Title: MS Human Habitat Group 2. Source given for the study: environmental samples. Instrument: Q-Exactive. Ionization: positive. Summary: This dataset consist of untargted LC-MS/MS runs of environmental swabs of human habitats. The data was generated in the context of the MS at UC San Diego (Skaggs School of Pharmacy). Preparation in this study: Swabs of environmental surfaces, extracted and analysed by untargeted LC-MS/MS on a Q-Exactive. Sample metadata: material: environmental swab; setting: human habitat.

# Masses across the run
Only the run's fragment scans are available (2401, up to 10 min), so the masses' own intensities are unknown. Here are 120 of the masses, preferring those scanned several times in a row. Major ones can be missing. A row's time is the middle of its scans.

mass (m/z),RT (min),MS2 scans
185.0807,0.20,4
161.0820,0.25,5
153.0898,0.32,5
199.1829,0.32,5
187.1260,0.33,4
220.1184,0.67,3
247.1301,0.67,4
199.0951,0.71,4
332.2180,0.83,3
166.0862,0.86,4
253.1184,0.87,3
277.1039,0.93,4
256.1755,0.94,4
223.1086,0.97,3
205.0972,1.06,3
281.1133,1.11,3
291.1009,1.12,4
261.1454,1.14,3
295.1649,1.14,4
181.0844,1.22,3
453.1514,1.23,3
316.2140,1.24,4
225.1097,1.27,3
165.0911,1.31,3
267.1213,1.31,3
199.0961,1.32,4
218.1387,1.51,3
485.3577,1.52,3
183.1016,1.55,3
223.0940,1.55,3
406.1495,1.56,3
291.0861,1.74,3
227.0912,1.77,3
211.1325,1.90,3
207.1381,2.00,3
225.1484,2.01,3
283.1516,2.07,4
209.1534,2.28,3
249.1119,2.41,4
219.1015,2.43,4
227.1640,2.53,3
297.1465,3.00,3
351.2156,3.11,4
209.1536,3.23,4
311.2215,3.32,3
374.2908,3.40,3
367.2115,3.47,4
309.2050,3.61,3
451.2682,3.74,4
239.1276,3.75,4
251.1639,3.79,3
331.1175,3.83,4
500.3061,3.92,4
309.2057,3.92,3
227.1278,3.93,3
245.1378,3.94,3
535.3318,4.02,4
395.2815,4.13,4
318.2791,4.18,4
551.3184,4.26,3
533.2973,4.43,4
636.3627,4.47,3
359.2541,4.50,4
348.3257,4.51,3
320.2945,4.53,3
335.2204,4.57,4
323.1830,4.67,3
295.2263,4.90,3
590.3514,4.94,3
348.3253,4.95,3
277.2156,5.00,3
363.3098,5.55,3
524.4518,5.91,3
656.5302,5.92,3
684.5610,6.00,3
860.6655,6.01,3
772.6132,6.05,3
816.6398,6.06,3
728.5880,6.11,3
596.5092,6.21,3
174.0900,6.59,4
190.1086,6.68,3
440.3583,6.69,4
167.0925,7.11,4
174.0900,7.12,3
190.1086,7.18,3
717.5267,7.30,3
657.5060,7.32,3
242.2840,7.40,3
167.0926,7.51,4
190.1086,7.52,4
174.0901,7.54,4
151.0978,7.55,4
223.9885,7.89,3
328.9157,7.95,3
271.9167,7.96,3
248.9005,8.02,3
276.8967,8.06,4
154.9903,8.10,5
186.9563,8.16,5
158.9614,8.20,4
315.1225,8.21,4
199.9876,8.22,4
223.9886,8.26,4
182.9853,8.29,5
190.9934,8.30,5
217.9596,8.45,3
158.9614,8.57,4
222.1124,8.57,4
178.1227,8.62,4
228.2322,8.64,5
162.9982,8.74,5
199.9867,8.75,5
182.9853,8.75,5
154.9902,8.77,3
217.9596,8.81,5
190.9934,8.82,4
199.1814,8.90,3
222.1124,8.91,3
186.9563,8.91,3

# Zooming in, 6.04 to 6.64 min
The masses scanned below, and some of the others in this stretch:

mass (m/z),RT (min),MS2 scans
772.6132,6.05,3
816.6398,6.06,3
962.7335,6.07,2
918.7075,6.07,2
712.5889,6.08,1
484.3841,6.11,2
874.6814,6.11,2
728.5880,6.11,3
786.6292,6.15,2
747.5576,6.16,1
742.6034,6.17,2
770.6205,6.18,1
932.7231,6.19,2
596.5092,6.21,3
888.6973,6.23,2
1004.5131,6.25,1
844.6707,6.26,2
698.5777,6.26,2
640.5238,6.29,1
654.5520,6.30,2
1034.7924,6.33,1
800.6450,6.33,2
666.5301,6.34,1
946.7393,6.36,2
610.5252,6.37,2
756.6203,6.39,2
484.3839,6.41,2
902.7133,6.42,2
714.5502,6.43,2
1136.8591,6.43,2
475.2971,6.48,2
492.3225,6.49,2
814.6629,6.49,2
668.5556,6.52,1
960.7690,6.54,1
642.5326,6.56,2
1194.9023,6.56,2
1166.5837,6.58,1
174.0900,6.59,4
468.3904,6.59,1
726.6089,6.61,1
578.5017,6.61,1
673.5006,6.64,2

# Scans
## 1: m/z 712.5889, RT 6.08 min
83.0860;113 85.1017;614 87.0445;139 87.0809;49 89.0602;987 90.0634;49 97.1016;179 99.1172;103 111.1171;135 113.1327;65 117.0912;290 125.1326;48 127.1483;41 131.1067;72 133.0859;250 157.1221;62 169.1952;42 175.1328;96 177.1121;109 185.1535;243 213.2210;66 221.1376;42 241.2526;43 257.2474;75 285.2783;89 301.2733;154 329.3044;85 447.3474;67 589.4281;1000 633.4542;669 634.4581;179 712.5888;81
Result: Fragments with one fitting formula: 117.0912 C6H13O2+, 113.1327 C8H17+, 111.1171 C8H15+, 99.1172 C7H15+, 97.1016 C7H13+, 89.0602 C4H9O2+, 87.0445 C4H7O2+, 85.1017 C6H13+, 83.0860 C6H11+. Often a marker: 89.0602 (polyethylene glycol unit); isomers are possible. No confident formula. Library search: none.

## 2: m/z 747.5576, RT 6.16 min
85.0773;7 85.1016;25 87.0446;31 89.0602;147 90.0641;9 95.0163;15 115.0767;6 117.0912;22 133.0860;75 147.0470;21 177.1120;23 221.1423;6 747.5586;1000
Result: Likely formula C39H80O11 ([M+Na]+, ion C39H80NaO11+). Another ion of the same compound would help confirm this. Confidence 0.81.
Peak formulas, by exact mass: 747.5586 C39H80NaO11+ (precursor) | 117.0912 C6H13O2+ | 87.0446 C4H7O2+ | 85.1016 C6H13+

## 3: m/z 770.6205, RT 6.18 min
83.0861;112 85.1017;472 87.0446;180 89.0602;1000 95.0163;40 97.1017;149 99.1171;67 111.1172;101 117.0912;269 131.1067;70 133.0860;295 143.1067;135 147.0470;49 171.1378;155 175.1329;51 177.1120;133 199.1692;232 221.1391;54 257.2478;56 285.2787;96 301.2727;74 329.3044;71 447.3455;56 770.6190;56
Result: Fragments with one fitting formula: 143.1067 C8H15O2+, 133.0860 C6H13O3+, 117.0912 C6H13O2+, 111.1172 C8H15+, 99.1171 C7H15+, 97.1017 C7H13+, 89.0602 C4H9O2+, 87.0446 C4H7O2+, 85.1017 C6H13+, 83.0861 C6H11+. Often a marker: 133.0860 (polyethylene glycol unit), 89.0602 (polyethylene glycol unit); isomers are possible. No confident formula. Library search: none.

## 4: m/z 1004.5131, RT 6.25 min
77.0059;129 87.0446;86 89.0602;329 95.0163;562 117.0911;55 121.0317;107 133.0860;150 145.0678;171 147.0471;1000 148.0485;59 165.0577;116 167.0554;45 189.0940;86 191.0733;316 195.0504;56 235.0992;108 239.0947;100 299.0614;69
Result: Fragments with one fitting formula: 133.0860 C6H13O3+, 117.0911 C6H13O2+, 89.0602 C4H9O2+, 87.0446 C4H7O2+. Often a marker: 133.0860 (polyethylene glycol unit), 89.0602 (polyethylene glycol unit); isomers are possible. No confident formula. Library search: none.

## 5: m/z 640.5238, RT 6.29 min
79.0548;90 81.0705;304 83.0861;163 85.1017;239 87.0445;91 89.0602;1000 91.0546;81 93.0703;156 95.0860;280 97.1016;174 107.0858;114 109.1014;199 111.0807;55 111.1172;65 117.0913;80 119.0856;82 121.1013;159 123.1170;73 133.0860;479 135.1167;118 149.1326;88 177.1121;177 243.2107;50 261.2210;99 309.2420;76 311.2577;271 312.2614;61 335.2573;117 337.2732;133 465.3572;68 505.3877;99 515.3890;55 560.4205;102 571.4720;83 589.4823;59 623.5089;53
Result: Fragments with one fitting formula: 149.1326 C11H17+, 135.1167 C10H15+, 133.0860 C6H13O3+, 123.1170 C9H15+, 121.1013 C9H13+, 119.0856 C9H11+, 117.0913 C6H13O2+, 111.1172 C8H15+, 111.0807 C7H11O+, 109.1014 C8H13+, 107.0858 C8H11+, 97.1016 C7H13+, 95.0860 C7H11+, 93.0703 C7H9+, 91.0546 C7H7+, 89.0602 C4H9O2+, 87.0445 C4H7O2+, 85.1017 C6H13+, 83.0861 C6H11+, 81.0705 C6H9+, 79.0548 C6H7+. Often a marker: 133.0860 (polyethylene glycol unit), 89.0602 (polyethylene glycol unit); isomers are possible. No confident formula. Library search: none.

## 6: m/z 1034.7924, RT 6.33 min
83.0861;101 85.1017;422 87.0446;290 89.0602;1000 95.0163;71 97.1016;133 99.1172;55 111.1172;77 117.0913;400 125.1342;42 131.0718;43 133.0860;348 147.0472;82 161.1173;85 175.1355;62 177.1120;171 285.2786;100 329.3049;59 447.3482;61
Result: Fragments with one fitting formula: 161.1173 C8H17O3+, 133.0860 C6H13O3+, 117.0913 C6H13O2+, 111.1172 C8H15+, 99.1172 C7H15+, 97.1016 C7H13+, 89.0602 C4H9O2+, 87.0446 C4H7O2+, 85.1017 C6H13+, 83.0861 C6H11+. Often a marker: 133.0860 (polyethylene glycol unit), 89.0602 (polyethylene glycol unit); isomers are possible. No confident formula. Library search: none.

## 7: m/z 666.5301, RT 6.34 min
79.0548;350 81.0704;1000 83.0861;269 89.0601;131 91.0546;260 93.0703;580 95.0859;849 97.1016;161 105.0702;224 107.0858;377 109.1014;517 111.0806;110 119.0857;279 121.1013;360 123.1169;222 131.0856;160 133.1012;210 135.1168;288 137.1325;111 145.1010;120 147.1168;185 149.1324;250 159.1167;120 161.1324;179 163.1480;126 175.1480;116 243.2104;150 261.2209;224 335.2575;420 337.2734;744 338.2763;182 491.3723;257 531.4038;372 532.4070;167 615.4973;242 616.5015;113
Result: Ion formula probably C39H72NO7+. Confidence 0.56.
Peak formulas, by exact mass: 491.3723 C30H51O5+ loss of C9H21NO2 | 337.2734 C21H37O3+ | 335.2575 C21H35O3+ | 261.2209 C18H29O+ | 243.2104 C18H27+ | 175.1480 C13H19+ | 163.1480 C12H19+ | 161.1324 C12H17+ | 159.1167 C12H15+ | 149.1324 C11H17+ | 147.1168 C11H15+ | 145.1010 C11H13+ | 137.1325 C10H17+ | 135.1168 C10H15+ | 133.1012 C10H13+ | 131.0856 C10H11+ | 123.1169 C9H15+ | 121.1013 C9H13+ | 119.0857 C9H11+ | 111.0806 C7H11O+ | 109.1014 C8H13+ | 107.0858 C8H11+ | 105.0702 C8H9+ | 97.1016 C7H13+ | 95.0859 C7H11+ | 93.0703 C7H9+ | 91.0546 C7H7+ | 83.0861 C6H11+ | 81.0704 C6H9+ | 79.0548 C6H7+

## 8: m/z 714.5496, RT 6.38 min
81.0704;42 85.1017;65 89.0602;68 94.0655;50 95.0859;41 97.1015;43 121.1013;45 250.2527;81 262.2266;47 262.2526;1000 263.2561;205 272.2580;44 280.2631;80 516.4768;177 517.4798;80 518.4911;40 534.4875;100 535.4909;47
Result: A weak lead: HexCer 34:2;O3, C40H75NO9, [M+H]+. Confidence 0.51.
Peak formulas, by exact mass: 534.4875 C34H64NO3+ loss of C6H12O6 | 518.4911 C34H64NO2+ loss of C6H12O7 | 516.4768 C34H62NO2+ loss of C6H14O7 | 280.2631 C18H34NO+ | 272.2580 C16H34NO2+ | 262.2526 C18H32N+ | 250.2527 C17H32N+ | 121.1013 C9H13+ | 97.1015 C7H13+ | 95.0859 C7H11+ | 94.0655 C6H8N+ | 85.1017 C6H13+ | 81.0704 C6H9+

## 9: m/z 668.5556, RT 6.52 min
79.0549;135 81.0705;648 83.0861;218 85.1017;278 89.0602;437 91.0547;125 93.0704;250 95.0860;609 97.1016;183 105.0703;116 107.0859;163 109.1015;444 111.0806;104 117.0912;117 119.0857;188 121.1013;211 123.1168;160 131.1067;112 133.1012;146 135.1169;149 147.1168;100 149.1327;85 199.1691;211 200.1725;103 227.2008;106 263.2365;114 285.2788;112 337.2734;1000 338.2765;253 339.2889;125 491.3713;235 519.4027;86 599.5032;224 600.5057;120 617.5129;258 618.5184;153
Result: Fragments with one fitting formula: 149.1327 C11H17+, 147.1168 C11H15+, 135.1169 C10H15+, 133.1012 C10H13+, 131.1067 C7H15O2+, 123.1168 C9H15+, 121.1013 C9H13+, 119.0857 C9H11+, 117.0912 C6H13O2+, 111.0806 C7H11O+, 109.1015 C8H13+, 107.0859 C8H11+, 105.0703 C8H9+, 97.1016 C7H13+, 95.0860 C7H11+, 93.0704 C7H9+, 91.0547 C7H7+, 89.0602 C4H9O2+, 85.1017 C6H13+, 83.0861 C6H11+, 81.0705 C6H9+, 79.0549 C6H7+. Often a marker: 89.0602 (polyethylene glycol unit); isomers are possible. Candidate ion formulas, none certain: C38H74N3O6+, score 0.16. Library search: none.

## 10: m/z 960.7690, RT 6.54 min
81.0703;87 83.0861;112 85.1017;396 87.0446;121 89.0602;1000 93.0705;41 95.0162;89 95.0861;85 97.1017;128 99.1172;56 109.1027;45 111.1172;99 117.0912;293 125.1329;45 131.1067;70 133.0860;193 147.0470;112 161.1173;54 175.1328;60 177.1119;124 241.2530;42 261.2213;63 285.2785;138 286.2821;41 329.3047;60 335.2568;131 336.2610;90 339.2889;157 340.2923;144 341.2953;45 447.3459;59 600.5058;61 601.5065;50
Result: Fragments with one fitting formula: 161.1173 C8H17O3+, 133.0860 C6H13O3+, 117.0912 C6H13O2+, 111.1172 C8H15+, 99.1172 C7H15+, 97.1017 C7H13+, 95.0861 C7H11+, 89.0602 C4H9O2+, 87.0446 C4H7O2+, 85.1017 C6H13+, 83.0861 C6H11+, 81.0703 C6H9+. Often a marker: 133.0860 (polyethylene glycol unit), 89.0602 (polyethylene glycol unit); isomers are possible. No confident formula. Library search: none.

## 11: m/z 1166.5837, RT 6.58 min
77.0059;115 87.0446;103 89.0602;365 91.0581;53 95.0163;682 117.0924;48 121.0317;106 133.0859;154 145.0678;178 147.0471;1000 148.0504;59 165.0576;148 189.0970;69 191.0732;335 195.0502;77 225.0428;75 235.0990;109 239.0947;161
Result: Fragments with one fitting formula: 89.0602 C4H9O2+, 87.0446 C4H7O2+. Often a marker: 89.0602 (polyethylene glycol unit); isomers are possible. No confident formula. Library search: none.

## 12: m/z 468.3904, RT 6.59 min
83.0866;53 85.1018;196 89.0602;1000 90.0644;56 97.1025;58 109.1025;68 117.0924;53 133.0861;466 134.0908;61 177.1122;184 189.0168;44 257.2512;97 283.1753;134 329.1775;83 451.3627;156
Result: Likely formula C24H50O7 ([M+NH4]+, ion C24H54NO7+). Confidence 0.80. Likely class: Organooxygen compounds.
Ranked candidates for C24H50O7 [M+NH4]+: Hexaethylene glycol monododecyl ether, CCCCCCCCCCCCOCCOCCOCCOCCOCCOCCO: 20% | CCCCCCCCCCC(C)OCCOCCOCCOCCOCCOCCO (in silico): 5% | other: 75%
Peak formulas, by exact mass: 451.3627 C24H51O7+ loss of NH3 | 283.1753 C12H27O7+ loss of C12H27N | 85.1018 C6H13+

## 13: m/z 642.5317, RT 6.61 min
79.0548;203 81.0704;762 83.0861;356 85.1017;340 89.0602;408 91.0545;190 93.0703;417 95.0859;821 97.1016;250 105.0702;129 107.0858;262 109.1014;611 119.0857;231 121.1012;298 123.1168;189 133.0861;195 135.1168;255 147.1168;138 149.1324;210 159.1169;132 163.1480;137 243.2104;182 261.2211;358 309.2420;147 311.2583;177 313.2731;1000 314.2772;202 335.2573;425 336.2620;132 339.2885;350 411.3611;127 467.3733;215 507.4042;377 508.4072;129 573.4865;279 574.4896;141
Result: Fragments with one fitting formula: 163.1480 C12H19+, 159.1169 C12H15+, 149.1324 C11H17+, 147.1168 C11H15+, 135.1168 C10H15+, 133.0861 C6H13O3+, 123.1168 C9H15+, 121.1012 C9H13+, 119.0857 C9H11+, 109.1014 C8H13+, 107.0858 C8H11+, 105.0702 C8H9+, 97.1016 C7H13+, 95.0859 C7H11+, 93.0703 C7H9+, 91.0545 C7H7+, 89.0602 C4H9O2+, 85.1017 C6H13+, 83.0861 C6H11+, 81.0704 C6H9+, 79.0548 C6H7+. Often a marker: 133.0861 (polyethylene glycol unit), 91.0545 (benzyl or tropylium), 89.0602 (polyethylene glycol unit); isomers are possible. No confident formula. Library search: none.

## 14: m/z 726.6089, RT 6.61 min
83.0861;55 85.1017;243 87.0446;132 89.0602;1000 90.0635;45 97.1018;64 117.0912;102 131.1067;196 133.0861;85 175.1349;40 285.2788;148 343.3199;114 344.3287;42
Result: Fragments with one fitting formula: 133.0861 C6H13O3+, 131.1067 C7H15O2+, 117.0912 C6H13O2+, 97.1018 C7H13+, 89.0602 C4H9O2+, 87.0446 C4H7O2+, 85.1017 C6H13+, 83.0861 C6H11+. Often a marker: 89.0602 (polyethylene glycol unit); isomers are possible. No confident formula. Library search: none.

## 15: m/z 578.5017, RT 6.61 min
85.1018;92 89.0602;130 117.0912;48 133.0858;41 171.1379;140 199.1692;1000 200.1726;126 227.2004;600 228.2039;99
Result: Fragments with one fitting formula: 89.0602 C4H9O2+, 85.1018 C6H13+. No confident formula. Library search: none.

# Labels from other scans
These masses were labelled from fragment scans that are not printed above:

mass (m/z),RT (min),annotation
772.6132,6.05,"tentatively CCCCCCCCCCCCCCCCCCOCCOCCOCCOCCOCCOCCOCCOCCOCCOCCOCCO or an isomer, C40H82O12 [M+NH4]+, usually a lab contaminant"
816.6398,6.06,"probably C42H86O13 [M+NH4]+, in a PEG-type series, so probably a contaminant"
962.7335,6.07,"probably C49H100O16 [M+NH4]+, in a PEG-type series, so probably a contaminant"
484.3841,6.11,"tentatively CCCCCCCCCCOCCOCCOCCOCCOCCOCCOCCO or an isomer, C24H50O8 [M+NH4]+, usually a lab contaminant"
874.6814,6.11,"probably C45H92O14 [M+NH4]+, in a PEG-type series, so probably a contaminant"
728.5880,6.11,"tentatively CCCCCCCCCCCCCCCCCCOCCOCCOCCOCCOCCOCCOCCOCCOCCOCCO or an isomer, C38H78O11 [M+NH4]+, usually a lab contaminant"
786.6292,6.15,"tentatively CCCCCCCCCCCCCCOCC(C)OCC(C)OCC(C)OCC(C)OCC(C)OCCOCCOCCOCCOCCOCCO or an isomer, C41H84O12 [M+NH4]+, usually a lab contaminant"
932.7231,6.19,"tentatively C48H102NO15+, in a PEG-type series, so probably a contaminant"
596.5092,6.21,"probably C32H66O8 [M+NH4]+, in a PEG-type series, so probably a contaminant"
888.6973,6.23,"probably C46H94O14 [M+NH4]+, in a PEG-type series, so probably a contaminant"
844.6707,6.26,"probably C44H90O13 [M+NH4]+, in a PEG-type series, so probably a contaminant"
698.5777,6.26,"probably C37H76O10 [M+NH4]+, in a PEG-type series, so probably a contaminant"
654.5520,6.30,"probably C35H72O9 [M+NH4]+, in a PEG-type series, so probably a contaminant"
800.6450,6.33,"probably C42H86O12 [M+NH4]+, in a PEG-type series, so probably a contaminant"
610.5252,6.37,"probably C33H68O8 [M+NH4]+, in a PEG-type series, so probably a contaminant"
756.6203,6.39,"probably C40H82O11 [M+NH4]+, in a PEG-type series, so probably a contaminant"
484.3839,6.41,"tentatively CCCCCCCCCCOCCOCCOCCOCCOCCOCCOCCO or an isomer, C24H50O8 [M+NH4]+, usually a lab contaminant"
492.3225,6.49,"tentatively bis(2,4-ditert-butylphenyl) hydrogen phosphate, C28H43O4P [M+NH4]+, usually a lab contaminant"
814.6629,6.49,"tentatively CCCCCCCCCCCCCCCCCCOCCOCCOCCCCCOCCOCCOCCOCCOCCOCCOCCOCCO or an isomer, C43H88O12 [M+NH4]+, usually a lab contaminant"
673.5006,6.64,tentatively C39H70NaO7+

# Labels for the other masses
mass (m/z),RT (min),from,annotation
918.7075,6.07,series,"probably a PEG-type polymer or detergent, one of a series 44.026 Da apart in neutral mass"
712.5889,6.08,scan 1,no label
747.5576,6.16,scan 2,probably C39H80O11 [M+Na]+
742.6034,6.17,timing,probably [M+NH4]+ of the molecule that gives 747.5576 (C39H80O11)
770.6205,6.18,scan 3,no label
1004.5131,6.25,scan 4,no label
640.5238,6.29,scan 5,no label
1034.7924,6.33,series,"probably a PEG-type polymer or detergent, one of a series 44.026 Da apart in neutral mass"
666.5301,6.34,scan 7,tentatively C39H72NO7+
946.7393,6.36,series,"probably a PEG-type polymer or detergent, one of a series 44.026 Da apart in neutral mass"
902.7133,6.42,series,"probably a PEG-type polymer or detergent, one of a series 44.026 Da apart in neutral mass"
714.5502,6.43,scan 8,"tentatively HexCer 34:2;O3, C40H75NO9 [M+H]+"
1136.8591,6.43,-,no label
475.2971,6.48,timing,"probably [M+H]+ of the molecule that gives 492.3225 (C28H43O4P), usually a lab contaminant"
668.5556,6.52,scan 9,no label
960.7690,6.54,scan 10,no label
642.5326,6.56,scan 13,no label
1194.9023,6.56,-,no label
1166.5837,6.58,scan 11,no label
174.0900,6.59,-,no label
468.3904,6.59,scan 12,probably C24H50O7 [M+NH4]+
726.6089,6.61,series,"probably a PEG-type polymer or detergent, one of a series 44.026 Da apart in neutral mass"
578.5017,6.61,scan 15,no label

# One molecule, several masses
- At 6.16 min, 2 masses probably come from one molecule, C39H80O11: 747.5576 [M+Na]+ and 742.6034 [M+NH4]+.
- At 6.49 min, 2 masses probably come from one molecule, tentatively bis(2,4-ditert-butylphenyl) hydrogen phosphate (C28H43O4P), usually a lab contaminant: 492.3225 [M+NH4]+ and 475.2971 [M+H]+.